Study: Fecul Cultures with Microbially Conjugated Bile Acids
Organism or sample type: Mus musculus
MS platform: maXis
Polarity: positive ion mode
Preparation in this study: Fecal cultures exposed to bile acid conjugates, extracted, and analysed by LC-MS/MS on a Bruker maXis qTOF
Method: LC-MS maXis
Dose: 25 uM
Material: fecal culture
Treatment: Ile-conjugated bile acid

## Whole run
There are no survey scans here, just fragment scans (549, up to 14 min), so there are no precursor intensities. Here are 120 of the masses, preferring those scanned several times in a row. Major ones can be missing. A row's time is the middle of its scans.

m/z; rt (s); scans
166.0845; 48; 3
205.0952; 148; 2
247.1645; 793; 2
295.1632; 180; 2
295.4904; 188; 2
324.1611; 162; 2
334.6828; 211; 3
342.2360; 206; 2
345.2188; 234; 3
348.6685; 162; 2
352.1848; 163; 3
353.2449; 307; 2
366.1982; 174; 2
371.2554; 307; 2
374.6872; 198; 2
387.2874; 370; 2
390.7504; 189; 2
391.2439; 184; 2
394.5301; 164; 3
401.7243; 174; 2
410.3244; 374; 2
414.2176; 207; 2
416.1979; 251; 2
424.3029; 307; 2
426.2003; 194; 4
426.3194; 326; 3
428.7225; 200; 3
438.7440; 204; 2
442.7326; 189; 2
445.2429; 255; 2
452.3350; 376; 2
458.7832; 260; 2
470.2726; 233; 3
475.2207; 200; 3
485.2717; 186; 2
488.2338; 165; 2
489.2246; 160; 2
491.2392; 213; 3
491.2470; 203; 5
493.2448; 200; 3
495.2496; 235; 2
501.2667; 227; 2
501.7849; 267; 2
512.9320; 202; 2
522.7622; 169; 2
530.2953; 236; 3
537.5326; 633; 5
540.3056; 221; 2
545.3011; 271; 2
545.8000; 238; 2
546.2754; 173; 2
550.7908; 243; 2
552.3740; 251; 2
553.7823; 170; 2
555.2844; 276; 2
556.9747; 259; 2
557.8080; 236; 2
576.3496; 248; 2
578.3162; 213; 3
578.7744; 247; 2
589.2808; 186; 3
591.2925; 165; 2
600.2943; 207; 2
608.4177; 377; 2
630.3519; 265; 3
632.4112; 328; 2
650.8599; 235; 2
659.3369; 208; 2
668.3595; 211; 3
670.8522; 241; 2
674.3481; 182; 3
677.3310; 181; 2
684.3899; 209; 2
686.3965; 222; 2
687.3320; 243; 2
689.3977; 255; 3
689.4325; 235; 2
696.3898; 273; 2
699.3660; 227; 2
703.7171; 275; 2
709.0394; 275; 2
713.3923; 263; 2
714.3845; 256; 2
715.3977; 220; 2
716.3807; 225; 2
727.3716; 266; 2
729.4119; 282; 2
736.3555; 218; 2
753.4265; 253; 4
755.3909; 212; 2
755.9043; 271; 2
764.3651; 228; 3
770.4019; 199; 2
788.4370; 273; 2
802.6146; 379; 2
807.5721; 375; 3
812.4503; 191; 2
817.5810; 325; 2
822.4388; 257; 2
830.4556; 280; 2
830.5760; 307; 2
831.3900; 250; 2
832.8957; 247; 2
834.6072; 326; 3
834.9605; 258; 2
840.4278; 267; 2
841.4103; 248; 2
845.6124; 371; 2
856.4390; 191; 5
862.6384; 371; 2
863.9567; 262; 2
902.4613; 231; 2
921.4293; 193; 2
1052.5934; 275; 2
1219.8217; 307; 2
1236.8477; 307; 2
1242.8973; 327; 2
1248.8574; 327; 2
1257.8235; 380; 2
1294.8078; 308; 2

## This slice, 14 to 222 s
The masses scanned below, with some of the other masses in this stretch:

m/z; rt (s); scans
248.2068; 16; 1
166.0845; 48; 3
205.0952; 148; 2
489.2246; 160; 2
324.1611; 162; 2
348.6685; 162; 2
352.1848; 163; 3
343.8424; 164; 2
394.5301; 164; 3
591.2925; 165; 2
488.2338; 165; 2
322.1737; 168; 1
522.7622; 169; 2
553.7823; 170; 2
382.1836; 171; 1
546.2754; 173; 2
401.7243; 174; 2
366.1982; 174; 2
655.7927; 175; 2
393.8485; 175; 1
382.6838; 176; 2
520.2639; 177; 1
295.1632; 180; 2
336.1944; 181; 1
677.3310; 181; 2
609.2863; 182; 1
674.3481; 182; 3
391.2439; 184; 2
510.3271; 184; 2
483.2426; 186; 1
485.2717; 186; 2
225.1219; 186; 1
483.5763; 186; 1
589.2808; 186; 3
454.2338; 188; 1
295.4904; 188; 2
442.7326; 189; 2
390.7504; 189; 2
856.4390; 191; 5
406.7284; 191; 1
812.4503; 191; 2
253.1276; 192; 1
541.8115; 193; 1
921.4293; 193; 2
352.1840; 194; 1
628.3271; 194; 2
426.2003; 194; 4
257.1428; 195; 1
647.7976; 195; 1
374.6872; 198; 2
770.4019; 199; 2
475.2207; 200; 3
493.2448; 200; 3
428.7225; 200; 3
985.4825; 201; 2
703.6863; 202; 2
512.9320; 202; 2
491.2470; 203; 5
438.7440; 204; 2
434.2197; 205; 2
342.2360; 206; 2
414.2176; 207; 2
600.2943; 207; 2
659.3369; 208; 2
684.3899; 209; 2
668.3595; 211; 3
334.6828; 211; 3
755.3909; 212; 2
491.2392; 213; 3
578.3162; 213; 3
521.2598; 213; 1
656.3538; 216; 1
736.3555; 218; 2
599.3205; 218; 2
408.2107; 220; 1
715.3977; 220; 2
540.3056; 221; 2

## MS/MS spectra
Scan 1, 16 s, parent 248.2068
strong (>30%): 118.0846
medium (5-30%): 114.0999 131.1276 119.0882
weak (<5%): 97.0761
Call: By mass alone: 131.1276 C5H15N4+, 114.0999 C5H12N3+. Candidate ion formulas, none certain: C10H26N5O2+ 0.27.

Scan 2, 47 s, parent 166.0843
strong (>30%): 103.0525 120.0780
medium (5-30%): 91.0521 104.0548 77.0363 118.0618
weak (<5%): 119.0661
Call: Level 3: C9H11NO2 | [M+H]+ | Phenylalanine or isomer | NC(Cc1ccccc1)C(=O)O.
Peaks: 120.0780: C8H10N+ (CH2O2 lost) | 103.0525: C8H7+ (CH5NO2 lost) | 91.0521: C7H7+ (C2H5NO2 lost) | 77.0363: C6H5+ (C3H7NO2 lost)

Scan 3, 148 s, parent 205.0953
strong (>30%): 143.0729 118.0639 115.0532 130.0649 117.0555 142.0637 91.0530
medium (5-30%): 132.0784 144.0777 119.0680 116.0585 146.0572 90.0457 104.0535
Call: [M+H]+, C11H12N2O2, NC(Cc1c[nH]c2ccccc12)C(=O)O, Tryptophan [level 2].
Peaks: 146.0572: C9H8NO+ (C2H5NO lost) | 142.0637: C10H8N+ (CH5NO2 lost) | 132.0784: C9H10N+ (C2H3NO2 lost) | 130.0649: C9H8N+ indolylmethyl (quinolinium) | 118.0639: C8H8N+ (C3H5NO2 lost) | 115.0532: C9H7+ (C2H6N2O2 lost) | 91.0530: C7H7+

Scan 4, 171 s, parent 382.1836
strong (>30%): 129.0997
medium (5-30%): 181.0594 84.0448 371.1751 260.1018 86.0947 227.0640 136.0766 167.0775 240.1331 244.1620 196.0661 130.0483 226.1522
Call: By mass alone: 86.0947 C5H12N+, 84.0448 C4H6NO+. Often a marker: 86.0947 (leucine or isoleucine immonium), 84.0448 (glutamate or glutamine fragment); isomers are possible.

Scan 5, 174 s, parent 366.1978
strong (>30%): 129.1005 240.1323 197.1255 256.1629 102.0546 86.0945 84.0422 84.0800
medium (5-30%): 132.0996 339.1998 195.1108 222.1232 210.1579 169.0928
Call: By mass alone: 102.0546 C4H8NO2+, 86.0945 C5H12N+, 84.0800 C5H10N+. Often a marker: 84.0800 (lysine or pipecolate immonium); isomers are possible.

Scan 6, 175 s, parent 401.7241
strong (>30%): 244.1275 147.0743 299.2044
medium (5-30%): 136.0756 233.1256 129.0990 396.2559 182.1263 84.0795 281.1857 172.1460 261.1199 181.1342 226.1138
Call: By mass alone: 84.0795 C5H10N+. Often a marker: 84.0795 (lysine or pipecolate immonium); isomers are possible.

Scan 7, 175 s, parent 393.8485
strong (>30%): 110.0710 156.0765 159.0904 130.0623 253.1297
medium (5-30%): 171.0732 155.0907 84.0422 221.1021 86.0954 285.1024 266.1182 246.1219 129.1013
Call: By mass alone: 86.0954 C5H12N+. Often a marker: 86.0954 (leucine or isoleucine immonium); isomers are possible.

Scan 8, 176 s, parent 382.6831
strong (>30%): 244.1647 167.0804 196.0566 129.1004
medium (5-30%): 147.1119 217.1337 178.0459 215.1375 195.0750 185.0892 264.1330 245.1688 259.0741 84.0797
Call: By mass alone: 84.0797 C5H10N+.

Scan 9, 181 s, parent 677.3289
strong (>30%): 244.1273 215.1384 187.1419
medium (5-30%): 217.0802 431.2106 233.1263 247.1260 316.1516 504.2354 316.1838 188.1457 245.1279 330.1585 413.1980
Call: Ion C28H49N6O13+, likely [M+H]+ of C28H48N6O13; structure open.
Peaks: 316.1838: C14H26N3O5+ | 244.1273: C10H18N3O4+ | 233.1263: C13H17N2O2+ | 215.1384: C10H19N2O3+ | 187.1419: C9H19N2O2+

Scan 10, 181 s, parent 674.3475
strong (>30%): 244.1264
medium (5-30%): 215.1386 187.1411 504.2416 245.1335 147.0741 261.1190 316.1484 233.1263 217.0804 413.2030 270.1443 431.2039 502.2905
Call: Ion C32H48N7O9+, likely [M+H]+ of C32H47N7O9; structure open.
Ranked candidates for C32H47N7O9 [M+H]+: CC(N)C(=O)NC(C(=O)N1CCCC1C(=O)NC(Cc1ccc(O)cc1)C(=O)N1CCCC1C(=O)NC(CCC(N)=O)C(=O)O)C(C)C (14%) | something else (86%)
Peaks: 233.1263: C13H17N2O2+ | 187.1411: C9H19N2O2+ | 147.0741: C5H11N2O3+

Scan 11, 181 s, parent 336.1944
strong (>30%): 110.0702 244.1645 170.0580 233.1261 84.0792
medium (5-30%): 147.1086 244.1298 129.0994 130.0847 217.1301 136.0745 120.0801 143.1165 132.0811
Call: By mass alone: 120.0801 C8H10N+, 84.0792 C5H10N+. Often a marker: 120.0801 (phenylalanine immonium), 84.0792 (lysine or pipecolate immonium); isomers are possible.

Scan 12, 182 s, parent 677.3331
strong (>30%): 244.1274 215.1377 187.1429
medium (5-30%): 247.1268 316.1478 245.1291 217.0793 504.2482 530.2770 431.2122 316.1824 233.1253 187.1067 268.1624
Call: Ion C28H49N6O13+, likely [M+H]+ of C28H48N6O13; structure open.
Peaks: 268.1624: C13H22N3O3+ | 244.1274: C10H18N3O4+ | 233.1253: C13H17N2O2+ | 215.1377: C10H19N2O3+ | 187.1429: C9H19N2O2+ | 187.1067: C8H15N2O3+

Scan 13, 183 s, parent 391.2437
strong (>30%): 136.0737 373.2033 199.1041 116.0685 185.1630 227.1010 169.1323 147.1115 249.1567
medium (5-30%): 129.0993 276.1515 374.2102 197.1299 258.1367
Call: By mass alone: 116.0685 C5H10NO2+.

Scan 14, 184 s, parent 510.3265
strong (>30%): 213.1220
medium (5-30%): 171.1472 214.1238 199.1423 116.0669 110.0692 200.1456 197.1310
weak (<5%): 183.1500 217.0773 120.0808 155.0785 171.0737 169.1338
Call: Likely CC(C)C(N)C(=O)NC(C(=O)NC(C(=O)N1CCCC1C(=O)N1CCCC1C(=O)O)C(C)C)C(C)C or a close isomer (C25H43N5O6, [M+H]+). Likely class: Polypeptides.
Peaks: 213.1220: C10H17N2O3+ | 199.1423: C10H19N2O2+ | 197.1310: C15H17+ | 171.1472: C9H19N2O+ | 110.0692: C5H8N3+

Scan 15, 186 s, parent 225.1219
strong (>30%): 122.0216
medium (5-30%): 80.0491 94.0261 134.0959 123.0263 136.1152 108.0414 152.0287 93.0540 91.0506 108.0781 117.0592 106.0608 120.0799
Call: Ion formula probably C11H17N2O3+.
Peaks: 134.0959: C9H12N+ (C2H5NO3 lost) | 122.0216: C6H4NO2+ | 120.0799: C8H10N+ | 108.0781: C7H10N+ | 94.0261: C5H4NO+ | 93.0540: C3H9O3+ | 91.0506: C2H7N2O2+ | 80.0491: C5H6N+

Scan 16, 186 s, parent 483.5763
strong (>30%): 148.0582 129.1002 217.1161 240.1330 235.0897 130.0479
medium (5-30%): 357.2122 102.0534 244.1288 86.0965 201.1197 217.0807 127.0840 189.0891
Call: By mass alone: 102.0534 C4H8NO2+, 86.0965 C5H12N+. Often a marker: 86.0965 (leucine or isoleucine immonium); isomers are possible.

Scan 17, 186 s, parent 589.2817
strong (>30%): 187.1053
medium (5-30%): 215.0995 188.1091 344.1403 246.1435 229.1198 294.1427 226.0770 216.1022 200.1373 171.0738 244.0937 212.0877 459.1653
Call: Ion C24H41N6O11+, likely [M+H]+ of C24H40N6O11; structure open.
Ranked candidates for C24H40N6O11 [M+H]+: CC(C)CC(NC(=O)C(CC(N)=O)NC(=O)C(CCC(=O)O)NC(=O)C(NC(=O)C(N)CC(=O)O)C(C)C)C(=O)O (in silico) (7%) | CCC(C)C(NC(=O)C(CC(N)=O)NC(=O)C(CCC(=O)O)NC(=O)C(NC(=O)C(N)CC(=O)O)C(C)C)C(=O)O (in silico) (4%) | something else (89%)
Peaks: 459.1653: C18H27N4O10+ | 246.1435: C10H20N3O4+ | 244.0937: C14H14NO3+ | 229.1198: C15H17O2+ | 200.1373: C9H18N3O2+ | 187.1053: C8H15N2O3+ | 171.0738: C7H11N2O3+

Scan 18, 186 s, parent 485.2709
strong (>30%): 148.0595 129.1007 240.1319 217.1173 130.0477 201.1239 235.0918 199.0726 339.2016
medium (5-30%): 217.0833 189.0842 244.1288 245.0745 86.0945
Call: By mass alone: 86.0945 C5H12N+. Often a marker: 86.0945 (leucine or isoleucine immonium); isomers are possible.

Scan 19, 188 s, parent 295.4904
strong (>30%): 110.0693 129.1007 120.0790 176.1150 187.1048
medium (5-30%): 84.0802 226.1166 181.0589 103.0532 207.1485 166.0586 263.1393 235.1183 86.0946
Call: By mass alone: 86.0946 C5H12N+, 84.0802 C5H10N+. Often a marker: 84.0802 (lysine or pipecolate immonium); isomers are possible.

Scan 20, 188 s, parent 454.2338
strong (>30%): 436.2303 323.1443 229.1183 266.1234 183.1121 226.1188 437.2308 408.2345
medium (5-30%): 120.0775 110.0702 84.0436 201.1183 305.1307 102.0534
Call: By mass alone: 102.0534 C4H8NO2+.

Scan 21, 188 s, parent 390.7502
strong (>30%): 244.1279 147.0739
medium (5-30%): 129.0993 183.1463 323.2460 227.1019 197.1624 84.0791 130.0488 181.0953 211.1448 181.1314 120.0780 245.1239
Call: By mass alone: 147.0739 C5H11N2O3+, 84.0791 C5H10N+. Often a marker: 84.0791 (lysine or pipecolate immonium); isomers are possible.

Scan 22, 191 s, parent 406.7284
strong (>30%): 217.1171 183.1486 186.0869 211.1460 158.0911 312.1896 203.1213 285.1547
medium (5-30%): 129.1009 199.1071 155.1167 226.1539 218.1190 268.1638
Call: Not annotated.

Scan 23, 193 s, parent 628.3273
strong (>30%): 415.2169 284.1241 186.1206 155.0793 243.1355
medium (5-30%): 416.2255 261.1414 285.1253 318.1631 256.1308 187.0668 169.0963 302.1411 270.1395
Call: Ion C27H46N7O10+, likely [M+H]+ of C27H45N7O10; structure open.
Ranked candidates for C27H45N7O10 [M+H]+: CCC(C)C(NC(=O)C(CCC(=O)O)NC(=O)CNC(=O)C1CCCN1C(=O)C(NC(=O)C(N)CC(N)=O)C(C)C)C(=O)O (in silico) (8%) | CC(C)CC(NC(=O)C(CCC(=O)O)NC(=O)CNC(=O)C1CCCN1C(=O)C(NC(=O)C(N)CC(N)=O)C(C)C)C(=O)O (in silico) (3%) | something else (89%)
Peaks: 256.1308: C16H18NO2+ | 243.1355: C16H19O2+ | 169.0963: C8H13N2O2+ | 155.0793: C7H11N2O2+

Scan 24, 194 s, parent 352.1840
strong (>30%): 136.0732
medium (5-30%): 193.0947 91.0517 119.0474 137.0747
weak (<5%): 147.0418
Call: [M+H]+ of C17H25N3O5; a weak lead is Tyr-Leu-Gly, CC(C)CC(NC(=O)C(N)Cc1ccc(O)cc1)C(=O)NCC(=O)O or something close to it.
Ranked candidates for C17H25N3O5 [M+H]+: Tyr-Leu-Gly, CC(C)CC(NC(=O)C(N)Cc1ccc(O)cc1)C(=O)NCC(=O)O (17%) | Tyr-Ile-Gly, CCC(C)C(NC(=O)C(N)Cc1ccc(O)cc1)C(=O)NCC(=O)O (5%) | something else (78%)
Peaks: 193.0947: C10H13N2O2+ | 136.0732: C8H10NO+ | 119.0474: C8H7O+ | 91.0517: C7H7+

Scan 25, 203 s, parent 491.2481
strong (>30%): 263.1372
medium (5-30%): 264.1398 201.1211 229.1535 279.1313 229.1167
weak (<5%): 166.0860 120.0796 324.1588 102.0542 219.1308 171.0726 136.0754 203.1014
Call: Ion C24H35N4O7+, likely [M+H]+ of C24H34N4O7; structure open.
Ranked candidates for C24H34N4O7 [M+H]+: CCC(C)C(NC(=O)C(N)CC(=O)O)C(=O)N1CCCC1C(=O)NC(Cc1ccccc1)C(=O)O (20%) | CC(C)C(NC(=O)C(N)CCC(=O)O)C(=O)N1CCCC1C(=O)NC(Cc1ccccc1)C(=O)O (in silico) (8%) | something else (72%)
Peaks: 279.1313: C14H19N2O4+ | 263.1372: C14H19N2O3+ | 229.1535: C11H21N2O3+ | 229.1167: C10H17N2O4+ | 201.1211: C9H17N2O3+ | 166.0860: C9H12NO2+ | 120.0796: C8H10N+

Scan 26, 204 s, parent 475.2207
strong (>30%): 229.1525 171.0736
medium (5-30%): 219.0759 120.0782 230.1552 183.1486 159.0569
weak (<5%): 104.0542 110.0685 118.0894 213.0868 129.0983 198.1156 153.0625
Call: Ion formula C20H35N4O7S+; adduct and structure open.
Peaks: 229.1525: C11H21N2O3+ | 183.1486: C10H19N2O+ | 171.0736: C7H11N2O3+ | 159.0569: C6H11N2OS+ | 120.0782: C8H10N+ | 110.0685: C5H8N3+

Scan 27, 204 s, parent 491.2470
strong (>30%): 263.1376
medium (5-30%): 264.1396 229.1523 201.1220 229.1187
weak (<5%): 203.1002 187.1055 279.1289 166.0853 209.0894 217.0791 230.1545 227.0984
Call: Ion formula C24H35N4O7+; adduct and structure open.
Peaks: 229.1523: C11H21N2O3+ | 229.1187: C15H17O2+ | 201.1220: C9H17N2O3+

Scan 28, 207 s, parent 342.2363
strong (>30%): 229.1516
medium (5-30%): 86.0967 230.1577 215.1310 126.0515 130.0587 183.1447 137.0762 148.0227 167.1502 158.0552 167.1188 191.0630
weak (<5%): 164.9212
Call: Ion C17H32N3O4+, likely [M+H]+ of C17H31N3O4; structure open.
Ranked candidates for C17H31N3O4 [M+H]+: diprotin A, CCC(C)C(N)C(=O)N1CCCC1C(=O)NC(C(=O)O)C(C)CC (30%) | CCC(C)C(N)C(=O)N1CCC(C(=O)NC(C(=O)O)C(C)C)CC1 (4%) | Ile-Pro-Leu, CCC(C)C(N)C(=O)N1CCCC1C(=O)NC(CC(C)C)C(=O)O (3%) | something else (63%)
Peaks: 229.1516: C11H21N2O3+ | 158.0552: C5H8N3O3+ | 130.0587: C4H8N3O2+ | 86.0967: C5H12N+

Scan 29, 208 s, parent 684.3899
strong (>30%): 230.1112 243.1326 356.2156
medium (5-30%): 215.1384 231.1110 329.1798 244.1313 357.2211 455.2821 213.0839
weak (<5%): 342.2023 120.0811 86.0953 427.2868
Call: Ion C31H54N7O10+, likely [M+H]+ of C31H53N7O10; structure open.
Peaks: 231.1110: C13H15N2O2+ | 215.1384: C10H19N2O3+ | 120.0811: C8H10N+ | 86.0953: C5H12N+

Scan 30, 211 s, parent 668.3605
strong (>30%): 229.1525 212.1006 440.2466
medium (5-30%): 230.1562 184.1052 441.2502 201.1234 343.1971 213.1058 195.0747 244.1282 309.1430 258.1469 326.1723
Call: Ion C30H50N7O10+, likely [M+H]+ of C30H49N7O10; structure open.
Peaks: 229.1525: C11H21N2O3+ | 212.1006: C9H14N3O3+ | 195.0747: C9H11N2O3+ | 184.1052: C8H14N3O2+

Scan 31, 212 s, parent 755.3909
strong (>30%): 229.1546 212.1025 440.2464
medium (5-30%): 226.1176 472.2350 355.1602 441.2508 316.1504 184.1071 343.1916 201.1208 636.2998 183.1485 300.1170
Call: Ion C33H55N8O12+, likely [M+H]+ of C33H54N8O12; structure open.
Peaks: 226.1176: C10H16N3O3+ | 201.1208: C9H17N2O3+ | 184.1071: C8H14N3O2+ | 183.1485: C10H19N2O+

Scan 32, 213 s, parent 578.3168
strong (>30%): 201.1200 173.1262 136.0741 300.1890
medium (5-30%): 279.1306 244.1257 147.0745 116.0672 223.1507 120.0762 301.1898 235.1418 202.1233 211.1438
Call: Ion C28H44N5O8+, likely [M+H]+ of C28H43N5O8; structure open.
Peaks: 300.1890: C14H26N3O4+ | 279.1306: C14H19N2O4+ | 244.1257: C10H18N3O4+ | 235.1418: C13H19N2O2+ | 173.1262: C8H17N2O2+ | 147.0745: C5H11N2O3+ | 136.0741: C8H10NO+ | 120.0762: C3H10N3O2+

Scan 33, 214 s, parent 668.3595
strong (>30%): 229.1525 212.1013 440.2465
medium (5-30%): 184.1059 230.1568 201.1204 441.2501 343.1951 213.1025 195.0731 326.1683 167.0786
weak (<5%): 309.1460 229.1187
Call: Ion C30H50N7O10+, likely [M+H]+ of C30H49N7O10; structure open.
Peaks: 229.1525: C11H21N2O3+ | 212.1013: C9H14N3O3+ | 201.1204: C9H17N2O3+ | 184.1059: C8H14N3O2+

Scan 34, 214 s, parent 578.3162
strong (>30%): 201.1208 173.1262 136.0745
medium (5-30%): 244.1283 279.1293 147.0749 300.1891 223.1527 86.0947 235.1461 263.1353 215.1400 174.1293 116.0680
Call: Ion C28H44N5O8+, likely [M+H]+ of C28H43N5O8; structure open.
Peaks: 300.1891: C14H26N3O4+ | 263.1353: C14H19N2O3+ | 235.1461: C18H19+ | 215.1400: C15H19O+ | 201.1208: C9H17N2O3+ | 173.1262: C8H17N2O2+ | 147.0749: C5H11N2O3+ | 136.0745: C8H10NO+ | 86.0947: C5H12N+

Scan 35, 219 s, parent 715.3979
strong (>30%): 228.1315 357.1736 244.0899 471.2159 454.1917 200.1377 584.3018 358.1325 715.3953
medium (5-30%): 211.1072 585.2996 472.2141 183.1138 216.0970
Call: Ion C31H55N8O11+, likely [M+H]+ of C31H54N8O11; structure open.
Peaks: 715.3953: C31H55N8O11+ precursor | 454.1917: C19H28N5O8+ | 228.1315: C10H18N3O3+ | 211.1072: C10H15N2O3+ | 200.1377: C9H18N3O2+ | 183.1138: C14H15+

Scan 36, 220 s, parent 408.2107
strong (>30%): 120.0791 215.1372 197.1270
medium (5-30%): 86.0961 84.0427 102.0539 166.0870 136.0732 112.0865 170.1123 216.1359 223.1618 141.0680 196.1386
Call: [M+H]+ of C20H29N3O6; a weak lead is Glu-Leu-Phe, CC(C)CC(NC(=O)C(N)CCC(=O)O)C(=O)NC(Cc1ccccc1)C(=O)O or something close to it.
Peaks: 223.1618: C9H23N2O4+ | 216.1359: C14H18NO+ | 215.1372: C10H19N2O3+ | 197.1270: C10H17N2O2+ | 141.0680: C11H9+ | 136.0732: C8H10NO+ | 120.0791: C8H10N+ | 112.0865: C5H10N3+ | 102.0539: C4H8NO2+ | 86.0961: C5H12N+ | 84.0427: C4H6NO+

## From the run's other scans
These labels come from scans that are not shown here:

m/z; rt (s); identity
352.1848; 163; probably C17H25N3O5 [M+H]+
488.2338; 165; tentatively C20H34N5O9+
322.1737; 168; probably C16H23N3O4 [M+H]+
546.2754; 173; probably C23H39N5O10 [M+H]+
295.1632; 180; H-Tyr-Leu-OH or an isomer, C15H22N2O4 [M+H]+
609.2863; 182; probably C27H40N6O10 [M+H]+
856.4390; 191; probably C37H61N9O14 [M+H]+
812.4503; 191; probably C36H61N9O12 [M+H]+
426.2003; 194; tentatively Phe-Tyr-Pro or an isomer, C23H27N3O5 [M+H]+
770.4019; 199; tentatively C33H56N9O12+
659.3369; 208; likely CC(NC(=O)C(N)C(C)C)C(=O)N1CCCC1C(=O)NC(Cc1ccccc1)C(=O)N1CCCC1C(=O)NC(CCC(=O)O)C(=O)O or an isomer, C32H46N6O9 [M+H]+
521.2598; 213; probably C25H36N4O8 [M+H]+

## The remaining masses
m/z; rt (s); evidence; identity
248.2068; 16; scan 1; no label
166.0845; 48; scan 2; tentatively Phenylalanine or an isomer, C9H11NO2 [M+H]+
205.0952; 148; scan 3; putatively Tryptophan, C11H12N2O2 [M+H]+
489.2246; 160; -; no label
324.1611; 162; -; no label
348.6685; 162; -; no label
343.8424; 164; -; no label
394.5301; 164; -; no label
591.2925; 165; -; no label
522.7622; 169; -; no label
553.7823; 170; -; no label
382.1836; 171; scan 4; no label
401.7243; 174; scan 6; no label
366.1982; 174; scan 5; no label
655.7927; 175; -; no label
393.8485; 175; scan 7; no label
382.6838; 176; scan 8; no label
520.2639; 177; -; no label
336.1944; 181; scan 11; no label
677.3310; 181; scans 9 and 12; probably C28H48N6O13 [M+H]+
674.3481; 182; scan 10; probably C32H47N7O9 [M+H]+
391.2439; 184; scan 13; no label
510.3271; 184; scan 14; likely CC(C)C(N)C(=O)NC(C(=O)NC(C(=O)N1CCCC1C(=O)N1CCCC1C(=O)O)C(C)C)C(C)C or an isomer, C25H43N5O6 [M+H]+
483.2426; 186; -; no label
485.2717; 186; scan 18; no label
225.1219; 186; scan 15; tentatively C11H17N2O3+
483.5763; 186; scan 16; no label
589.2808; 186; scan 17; probably C24H40N6O11 [M+H]+
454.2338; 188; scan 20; no label
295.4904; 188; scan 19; no label
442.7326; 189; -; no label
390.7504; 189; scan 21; no label
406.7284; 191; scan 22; no label
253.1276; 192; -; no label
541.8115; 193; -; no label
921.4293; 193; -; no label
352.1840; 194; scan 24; tentatively Tyr-Leu-Gly or an isomer, C17H25N3O5 [M+H]+
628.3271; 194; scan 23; probably C27H45N7O10 [M+H]+
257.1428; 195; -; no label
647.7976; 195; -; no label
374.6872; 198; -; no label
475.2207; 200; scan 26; C20H35N4O7S+
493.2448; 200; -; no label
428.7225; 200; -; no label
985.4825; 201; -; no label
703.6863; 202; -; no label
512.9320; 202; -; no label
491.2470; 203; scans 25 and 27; probably C24H34N4O7 [M+H]+
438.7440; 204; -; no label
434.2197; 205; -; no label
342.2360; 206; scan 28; probably C17H31N3O4 [M+H]+
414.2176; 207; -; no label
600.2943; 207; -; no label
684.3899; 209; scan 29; probably C31H53N7O10 [M+H]+
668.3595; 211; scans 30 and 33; probably C30H49N7O10 [M+H]+
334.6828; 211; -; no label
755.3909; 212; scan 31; probably C33H54N8O12 [M+H]+
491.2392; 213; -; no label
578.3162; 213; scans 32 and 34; probably C28H43N5O8 [M+H]+
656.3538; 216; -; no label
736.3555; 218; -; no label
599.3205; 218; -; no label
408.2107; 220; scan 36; tentatively Glu-Leu-Phe or an isomer, C20H29N3O6 [M+H]+
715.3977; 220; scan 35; probably C31H54N8O11 [M+H]+
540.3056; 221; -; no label